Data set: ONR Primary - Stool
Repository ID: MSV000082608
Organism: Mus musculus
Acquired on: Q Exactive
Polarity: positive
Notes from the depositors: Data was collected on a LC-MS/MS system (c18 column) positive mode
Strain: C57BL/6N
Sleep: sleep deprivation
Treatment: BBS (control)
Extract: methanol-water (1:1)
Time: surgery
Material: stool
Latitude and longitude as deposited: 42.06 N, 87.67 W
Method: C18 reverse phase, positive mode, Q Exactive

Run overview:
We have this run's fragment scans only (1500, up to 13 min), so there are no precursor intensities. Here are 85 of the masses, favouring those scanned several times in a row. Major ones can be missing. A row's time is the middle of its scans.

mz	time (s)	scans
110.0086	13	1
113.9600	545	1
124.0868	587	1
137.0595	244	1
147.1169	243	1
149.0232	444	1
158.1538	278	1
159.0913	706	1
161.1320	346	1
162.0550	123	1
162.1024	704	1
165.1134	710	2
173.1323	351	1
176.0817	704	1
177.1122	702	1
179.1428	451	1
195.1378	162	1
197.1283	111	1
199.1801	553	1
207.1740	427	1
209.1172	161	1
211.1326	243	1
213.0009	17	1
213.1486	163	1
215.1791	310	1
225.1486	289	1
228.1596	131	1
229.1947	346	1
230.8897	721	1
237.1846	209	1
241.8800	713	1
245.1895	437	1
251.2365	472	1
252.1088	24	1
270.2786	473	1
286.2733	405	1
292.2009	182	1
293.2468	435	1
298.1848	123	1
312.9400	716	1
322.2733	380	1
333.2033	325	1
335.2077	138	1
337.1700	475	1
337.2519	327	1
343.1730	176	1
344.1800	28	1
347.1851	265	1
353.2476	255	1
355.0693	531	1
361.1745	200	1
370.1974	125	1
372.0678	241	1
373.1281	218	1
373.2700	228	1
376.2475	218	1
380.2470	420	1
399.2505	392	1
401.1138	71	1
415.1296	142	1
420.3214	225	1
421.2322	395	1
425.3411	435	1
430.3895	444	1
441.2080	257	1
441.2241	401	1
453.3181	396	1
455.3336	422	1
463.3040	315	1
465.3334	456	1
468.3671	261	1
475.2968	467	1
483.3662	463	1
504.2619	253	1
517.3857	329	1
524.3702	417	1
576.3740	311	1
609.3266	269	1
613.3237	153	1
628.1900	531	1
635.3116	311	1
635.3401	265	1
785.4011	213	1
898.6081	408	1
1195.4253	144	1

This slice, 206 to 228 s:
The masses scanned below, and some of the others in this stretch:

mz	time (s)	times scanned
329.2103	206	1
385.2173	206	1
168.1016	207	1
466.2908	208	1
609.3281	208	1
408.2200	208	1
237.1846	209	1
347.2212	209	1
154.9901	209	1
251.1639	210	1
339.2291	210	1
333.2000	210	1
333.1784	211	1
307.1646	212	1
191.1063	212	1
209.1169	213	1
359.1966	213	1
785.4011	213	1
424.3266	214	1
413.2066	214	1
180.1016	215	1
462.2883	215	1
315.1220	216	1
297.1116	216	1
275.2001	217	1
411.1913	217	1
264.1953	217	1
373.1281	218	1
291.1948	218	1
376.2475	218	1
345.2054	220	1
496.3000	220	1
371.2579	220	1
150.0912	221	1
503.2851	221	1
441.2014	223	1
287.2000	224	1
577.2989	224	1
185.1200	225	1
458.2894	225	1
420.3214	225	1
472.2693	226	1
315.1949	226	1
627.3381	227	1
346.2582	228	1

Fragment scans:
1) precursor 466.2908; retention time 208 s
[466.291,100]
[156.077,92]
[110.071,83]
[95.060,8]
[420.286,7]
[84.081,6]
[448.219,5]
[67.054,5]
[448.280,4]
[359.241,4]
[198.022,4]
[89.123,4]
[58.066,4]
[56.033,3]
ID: Likely formula C24H39N3O6 ([M+H]+, ion C24H40N3O6+). Estimated probability 0.78.
Fragment ions: m/z 67.054 C5H7+; m/z 84.081 C5H10N+; m/z 95.060 C5H7N2+; m/z 110.071 C5H8N3+; m/z 156.077 C6H10N3O2+; m/z 420.286 C23H38N3O4+ loss of CH2O2; m/z 448.280 C24H38N3O5+ loss of H2O; m/z 466.291 precursor

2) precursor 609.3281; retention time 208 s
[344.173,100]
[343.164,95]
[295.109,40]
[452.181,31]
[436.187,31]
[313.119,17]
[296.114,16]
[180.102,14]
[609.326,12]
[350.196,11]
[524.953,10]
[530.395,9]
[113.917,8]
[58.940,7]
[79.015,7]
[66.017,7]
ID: Tentative composition C33H45N4O7+. A better scan would help confirm this. Estimated probability 0.77.
Fragment ions: m/z 180.102 C10H14NO2+; m/z 295.109 C17H15N2O3+; m/z 313.119 C17H17N2O4+; m/z 343.164 C19H23N2O4+; m/z 344.173 C19H24N2O4+•; m/z 350.196 C19H28NO5+; m/z 436.187 C24H26N3O5+; m/z 452.181 C24H26N3O6+; m/z 609.326 precursor

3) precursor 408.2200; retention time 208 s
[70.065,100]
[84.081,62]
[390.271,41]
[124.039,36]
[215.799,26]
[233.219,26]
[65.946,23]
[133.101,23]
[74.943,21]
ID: Small ions: 133.101 C10H13+, 124.039 C6H6NO2+, 84.081 C5H10N+, 70.065 C4H8N+. Often a marker: 84.081 (lysine or pipecolate immonium), 70.065 (proline immonium); isomers are possible.

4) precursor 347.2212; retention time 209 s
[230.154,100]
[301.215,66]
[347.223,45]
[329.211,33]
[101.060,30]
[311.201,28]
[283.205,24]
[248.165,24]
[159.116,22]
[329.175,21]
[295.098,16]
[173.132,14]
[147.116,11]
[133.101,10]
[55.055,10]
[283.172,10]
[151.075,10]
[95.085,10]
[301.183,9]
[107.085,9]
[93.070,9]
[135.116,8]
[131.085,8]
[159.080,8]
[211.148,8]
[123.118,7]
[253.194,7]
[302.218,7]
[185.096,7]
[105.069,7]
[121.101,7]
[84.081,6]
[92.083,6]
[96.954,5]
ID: The ion is C21H31O4+. Estimated probability 0.99.
Fragment ions: m/z 55.055 C4H7+; m/z 93.070 C7H9+; m/z 95.085 C7H11+; m/z 101.060 C5H9O2+; m/z 105.069 C8H9+; m/z 107.085 C8H11+; m/z 121.101 C9H13+; m/z 123.118 C9H15+; m/z 131.085 C10H11+; m/z 133.101 C10H13+; m/z 135.116 C10H15+; m/z 147.116 C11H15+; m/z 151.075 C9H11O2+; m/z 159.080 C11H11O+; m/z 159.116 C12H15+; m/z 173.132 C13H17+; m/z 185.096 C13H13O+; m/z 211.148 C16H19+; m/z 253.194 C19H25+ loss of C2H6O4; m/z 283.205 C20H27O+ loss of CH2O2 + H2O; m/z 301.215 C20H29O2+ loss of CH2O2; m/z 311.201 C21H27O2+ loss of 2 H2O; m/z 329.211 C21H29O3+ loss of H2O; m/z 347.223 precursor

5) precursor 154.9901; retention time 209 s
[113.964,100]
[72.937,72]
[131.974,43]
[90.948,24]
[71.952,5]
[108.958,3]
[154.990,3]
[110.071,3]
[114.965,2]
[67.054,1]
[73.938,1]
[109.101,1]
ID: Reads as inorganic or metal-containing ion. Estimated probability 0.80.

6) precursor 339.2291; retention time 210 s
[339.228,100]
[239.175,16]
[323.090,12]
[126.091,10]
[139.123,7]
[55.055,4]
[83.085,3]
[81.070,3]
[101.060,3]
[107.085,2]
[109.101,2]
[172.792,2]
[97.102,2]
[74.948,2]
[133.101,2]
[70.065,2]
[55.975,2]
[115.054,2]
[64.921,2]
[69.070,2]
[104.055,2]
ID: Tentative composition C18H31N2O4+. A better scan would help confirm this. Estimated probability 0.62.
Fragment ions: m/z 55.055 C4H7+; m/z 69.070 C5H9+; m/z 70.065 C4H8N+; m/z 81.070 C6H9+; m/z 83.085 C6H11+; m/z 97.102 C7H13+; m/z 101.060 C5H9O2+; m/z 107.085 C8H11+; m/z 109.101 C8H13+; m/z 115.054 C9H7+; m/z 126.091 C7H12NO+; m/z 133.101 C10H13+; m/z 139.123 C8H15N2+; m/z 239.175 C13H23N2O2+; m/z 339.228 precursor

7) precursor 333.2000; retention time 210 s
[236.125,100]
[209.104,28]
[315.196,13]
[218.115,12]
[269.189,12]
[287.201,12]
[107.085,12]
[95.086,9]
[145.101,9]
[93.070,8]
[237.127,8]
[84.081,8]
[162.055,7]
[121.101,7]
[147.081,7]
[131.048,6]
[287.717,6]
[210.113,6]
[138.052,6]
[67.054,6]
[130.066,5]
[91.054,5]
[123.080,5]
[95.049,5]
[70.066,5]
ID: Small ions: 145.101 C11H13+, 130.066 C9H8N+, 121.101 C9H13+, 107.085 C8H11+, 95.086 C7H11+, 93.070 C7H9+, 91.054 C7H7+, 84.081 C5H10N+, 67.054 C5H7+.

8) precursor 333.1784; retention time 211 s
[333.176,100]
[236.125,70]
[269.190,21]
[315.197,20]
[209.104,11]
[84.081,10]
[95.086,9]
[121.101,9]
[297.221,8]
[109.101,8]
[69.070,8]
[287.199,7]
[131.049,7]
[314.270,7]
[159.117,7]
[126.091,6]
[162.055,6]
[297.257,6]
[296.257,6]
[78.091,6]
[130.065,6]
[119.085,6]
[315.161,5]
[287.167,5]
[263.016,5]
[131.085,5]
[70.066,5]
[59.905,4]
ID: Tentative composition C16H26N2NaO4+. Estimated probability 0.55.
Fragment ions: m/z 69.070 C5H9+; m/z 70.066 C4H8N+; m/z 84.081 C5H10N+; m/z 95.086 C7H11+; m/z 109.101 C8H13+; m/z 119.085 C9H11+; m/z 121.101 C9H13+; m/z 126.091 C7H12NO+; m/z 130.065 C9H8N+; m/z 131.049 C9H7O+; m/z 131.085 C10H11+; m/z 159.117 C12H15+; m/z 162.055 C9H8NO2+; m/z 209.104 C11H15NO3+•; m/z 236.125 C11H19NNaO3+ loss of C5H7NO; m/z 333.176 precursor

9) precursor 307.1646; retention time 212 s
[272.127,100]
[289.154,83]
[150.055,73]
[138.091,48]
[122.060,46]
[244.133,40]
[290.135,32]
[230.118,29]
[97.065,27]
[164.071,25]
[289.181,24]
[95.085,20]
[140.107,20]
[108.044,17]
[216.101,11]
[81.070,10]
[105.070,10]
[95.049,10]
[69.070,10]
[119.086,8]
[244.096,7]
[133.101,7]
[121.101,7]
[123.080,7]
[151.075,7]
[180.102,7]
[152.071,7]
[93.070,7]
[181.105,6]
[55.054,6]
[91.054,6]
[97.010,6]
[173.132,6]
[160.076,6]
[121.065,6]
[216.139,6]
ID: The ion is C16H23N2O4+. Estimated probability 0.98.
Fragment ions: m/z 55.054 C4H7+; m/z 69.070 C5H9+; m/z 81.070 C6H9+; m/z 91.054 C7H7+; m/z 93.070 C7H9+; m/z 95.049 C6H7O+; m/z 95.085 C7H11+; m/z 97.065 C6H9O+; m/z 105.070 C8H9+; m/z 108.044 C6H6NO+; m/z 119.086 C9H11+; m/z 121.065 C8H9O+; m/z 121.101 C9H13+; m/z 122.060 C7H8NO+; m/z 123.080 C8H11O+; m/z 133.101 C10H13+; m/z 138.091 C8H12NO+; m/z 140.107 C8H14NO+; m/z 150.055 C8H8NO2+; m/z 151.075 C9H11O2+; m/z 152.071 C8H10NO2+; m/z 160.076 C10H10NO+; m/z 164.071 C9H10NO2+; m/z 173.132 C13H17+; m/z 180.102 C10H14NO2+; m/z 216.101 C13H14NO2+ loss of C3H9NO2; m/z 216.139 C14H18NO+ loss of C2H5NO3; m/z 230.118 C14H16NO2+ loss of C2H7NO2; m/z 244.096 C14H14NO3+; m/z 244.133 C15H18NO2+ loss of CH5NO2; m/z 272.127 C16H18NO3+ loss of H2O + NH3; m/z 289.154 C16H21N2O3+ loss of H2O

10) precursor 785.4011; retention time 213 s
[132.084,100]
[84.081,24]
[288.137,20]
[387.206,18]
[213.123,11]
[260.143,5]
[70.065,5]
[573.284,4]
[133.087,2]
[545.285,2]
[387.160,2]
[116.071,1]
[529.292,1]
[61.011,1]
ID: Likely formula C38H56N8O8S ([M+H]+, ion C38H57N8O8S+). Estimated probability 0.78.
Fragment ions: m/z 70.065 C4H8N+; m/z 84.081 C5H10N+; m/z 132.084 C6H14NS+
Ranked candidates for C38H56N8O8S [M+H]+: CSCCC(C(=O)NC(CCC(N)=O)C(=O)NC(C(=O)NC(Cc1c[nH]c2ccccc12)C(=O)N1CCCC1C(=O)N1CCCC1C(=O)O)C(C)C)N(C)C (in silico) 10%; not listed 90%

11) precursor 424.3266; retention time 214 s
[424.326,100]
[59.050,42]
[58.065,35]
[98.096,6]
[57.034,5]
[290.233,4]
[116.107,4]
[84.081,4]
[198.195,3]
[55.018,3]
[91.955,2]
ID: Tentative formulas, best first: C21H46NO7+, score 0.80. If C21H46NO7+: fragments: 290.233 C15H32NO4+, 59.050 C3H7O+, 57.034 C3H5O+, 55.018 C3H3O+.

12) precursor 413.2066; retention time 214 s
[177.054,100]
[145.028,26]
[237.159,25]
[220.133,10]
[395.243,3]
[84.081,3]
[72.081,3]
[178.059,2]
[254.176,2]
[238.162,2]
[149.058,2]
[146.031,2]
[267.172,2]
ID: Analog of Diferuloyl putrescine (COc1cc(C=CC(=O)NCCCCNC(=O)C=Cc2ccc(O)c(OC)c2)ccc1O); mass difference -27.9949, -CO. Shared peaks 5, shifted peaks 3. Ion C23H29N2O5+, neutral C23H28N2O5. The scaffold is a hypothesis.
Fragment ions: m/z 145.028 C9H5O2+; m/z 177.054 C10H9O3+; m/z 220.133 C13H18NO2+; m/z 237.159 C13H21N2O2+

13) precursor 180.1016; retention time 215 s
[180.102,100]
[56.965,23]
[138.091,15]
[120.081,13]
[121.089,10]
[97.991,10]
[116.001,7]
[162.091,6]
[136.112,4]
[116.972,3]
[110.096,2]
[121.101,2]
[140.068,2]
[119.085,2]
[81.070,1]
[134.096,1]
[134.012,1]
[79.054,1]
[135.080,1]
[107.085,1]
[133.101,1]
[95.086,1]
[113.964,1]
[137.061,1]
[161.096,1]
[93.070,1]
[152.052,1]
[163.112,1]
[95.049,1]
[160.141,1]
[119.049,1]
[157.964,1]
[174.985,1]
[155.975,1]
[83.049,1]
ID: The ion is C10H14NO2+. Estimated probability 0.99.
Fragment ions: m/z 79.054 C6H7+; m/z 81.070 C6H9+ loss of C4H5NO2; m/z 110.096 C7H12N+ loss of C3H2O2; m/z 119.085 C9H11+ loss of CH3NO2; m/z 120.081 C8H10N+ loss of C2H4O2; m/z 121.089 C8H11N+•; m/z 121.101 C9H13+ loss of CHNO2; m/z 134.096 C9H12N+ loss of CH2O2; m/z 135.080 C9H11O+ loss of CH3NO; m/z 136.112 C9H14N+ loss of CO2; m/z 138.091 C8H12NO+ loss of C2H2O; m/z 162.091 C10H12NO+ loss of H2O; m/z 180.102 precursor

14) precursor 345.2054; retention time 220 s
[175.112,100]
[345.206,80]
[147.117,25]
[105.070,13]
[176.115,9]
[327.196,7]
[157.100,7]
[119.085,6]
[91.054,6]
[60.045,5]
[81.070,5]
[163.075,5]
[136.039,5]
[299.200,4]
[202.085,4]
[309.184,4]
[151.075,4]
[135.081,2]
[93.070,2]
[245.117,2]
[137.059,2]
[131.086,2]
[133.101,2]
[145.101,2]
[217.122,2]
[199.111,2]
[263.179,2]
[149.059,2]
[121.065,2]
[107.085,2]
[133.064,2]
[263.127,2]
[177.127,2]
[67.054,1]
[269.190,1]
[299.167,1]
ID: The ion is C21H29O4+. Estimated probability 1.00.
Fragment ions: m/z 81.070 C6H9+; m/z 91.054 C7H7+; m/z 105.070 C8H9+; m/z 119.085 C9H11+; m/z 147.117 C11H15+; m/z 157.100 C12H13+; m/z 163.075 C10H11O2+; m/z 175.112 C12H15O+; m/z 299.200 C20H27O2+ loss of CH2O2; m/z 327.196 C21H27O3+ loss of H2O; m/z 345.206 precursor

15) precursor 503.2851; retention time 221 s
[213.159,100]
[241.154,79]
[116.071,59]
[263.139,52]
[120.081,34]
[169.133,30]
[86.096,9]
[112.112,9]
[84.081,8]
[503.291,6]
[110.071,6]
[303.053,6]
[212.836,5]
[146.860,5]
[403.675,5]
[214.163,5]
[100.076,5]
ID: The ion is C26H39N4O6+. Estimated probability 0.96.
Fragment ions: m/z 84.081 C5H10N+; m/z 86.096 C5H12N+; m/z 100.076 C5H10NO+; m/z 110.071 C5H8N3+; m/z 112.112 C7H14N+; m/z 116.071 C5H10NO2+; m/z 120.081 C8H10N+; m/z 169.133 C9H17N2O+; m/z 213.159 C11H21N2O2+; m/z 241.154 C12H21N2O3+; m/z 263.139 C14H19N2O3+; m/z 503.291 precursor

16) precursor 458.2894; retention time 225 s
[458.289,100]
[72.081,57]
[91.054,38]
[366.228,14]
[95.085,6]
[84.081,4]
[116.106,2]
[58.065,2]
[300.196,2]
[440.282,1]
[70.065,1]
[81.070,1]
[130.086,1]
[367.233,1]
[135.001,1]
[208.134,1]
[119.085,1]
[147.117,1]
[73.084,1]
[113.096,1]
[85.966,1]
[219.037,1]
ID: Tentative composition C27H40NO5+. Estimated probability 0.82.
Fragment ions: m/z 72.081 C4H10N+; m/z 84.081 C5H10N+; m/z 91.054 C7H7+; m/z 95.085 C7H11+; m/z 366.228 C20H32NO5+ loss of C7H8; m/z 458.289 precursor

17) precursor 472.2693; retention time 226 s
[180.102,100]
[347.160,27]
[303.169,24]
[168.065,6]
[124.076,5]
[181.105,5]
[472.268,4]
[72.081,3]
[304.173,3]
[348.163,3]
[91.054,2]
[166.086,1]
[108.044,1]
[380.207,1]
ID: Small ions: 168.065 C8H10NO3+, 124.076 C7H10NO+.

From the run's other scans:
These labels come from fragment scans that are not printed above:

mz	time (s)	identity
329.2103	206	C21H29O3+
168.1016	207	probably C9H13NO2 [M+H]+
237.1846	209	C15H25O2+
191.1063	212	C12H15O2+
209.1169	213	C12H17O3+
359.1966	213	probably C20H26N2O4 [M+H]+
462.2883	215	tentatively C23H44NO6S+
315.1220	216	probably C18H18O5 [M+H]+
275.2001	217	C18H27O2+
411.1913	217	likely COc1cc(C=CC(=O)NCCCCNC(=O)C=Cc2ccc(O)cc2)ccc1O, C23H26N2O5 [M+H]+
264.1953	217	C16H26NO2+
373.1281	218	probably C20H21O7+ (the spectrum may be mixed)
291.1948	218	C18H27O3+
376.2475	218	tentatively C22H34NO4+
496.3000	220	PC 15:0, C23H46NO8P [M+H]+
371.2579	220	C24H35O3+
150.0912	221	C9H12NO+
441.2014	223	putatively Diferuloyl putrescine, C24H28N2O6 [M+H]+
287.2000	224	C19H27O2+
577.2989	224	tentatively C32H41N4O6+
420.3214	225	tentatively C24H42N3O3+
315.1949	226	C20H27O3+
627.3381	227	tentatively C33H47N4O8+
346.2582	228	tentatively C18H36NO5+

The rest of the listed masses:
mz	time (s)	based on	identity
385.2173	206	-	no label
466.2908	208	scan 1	probably C24H39N3O6 [M+H]+
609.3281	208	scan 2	tentatively C33H45N4O7+
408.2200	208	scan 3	no label
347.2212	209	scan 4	C21H31O4+
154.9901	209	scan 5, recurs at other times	probably an inorganic or metal-containing ion (perhaps background, or a peak's tail)
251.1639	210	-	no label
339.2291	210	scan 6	tentatively C18H31N2O4+
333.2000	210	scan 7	no label
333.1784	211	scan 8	tentatively C16H26N2NaO4+
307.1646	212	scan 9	C16H23N2O4+
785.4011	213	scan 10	probably C38H56N8O8S [M+H]+
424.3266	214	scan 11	no label
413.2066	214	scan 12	C23H29N2O5+
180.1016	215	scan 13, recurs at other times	C10H14NO2+ (perhaps background, or a peak's tail)
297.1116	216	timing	probably [M+H-H2O]+ of the molecule that gives 315.1220 (C18H18O5)
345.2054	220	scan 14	C21H29O4+
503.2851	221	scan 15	C26H39N4O6+
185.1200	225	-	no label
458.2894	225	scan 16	tentatively C27H40NO5+
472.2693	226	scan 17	no label

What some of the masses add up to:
- At 216 s, 2 masses probably come from one molecule, C18H18O5: 315.1220 [M+H]+ and 297.1116 [M+H-H2O]+.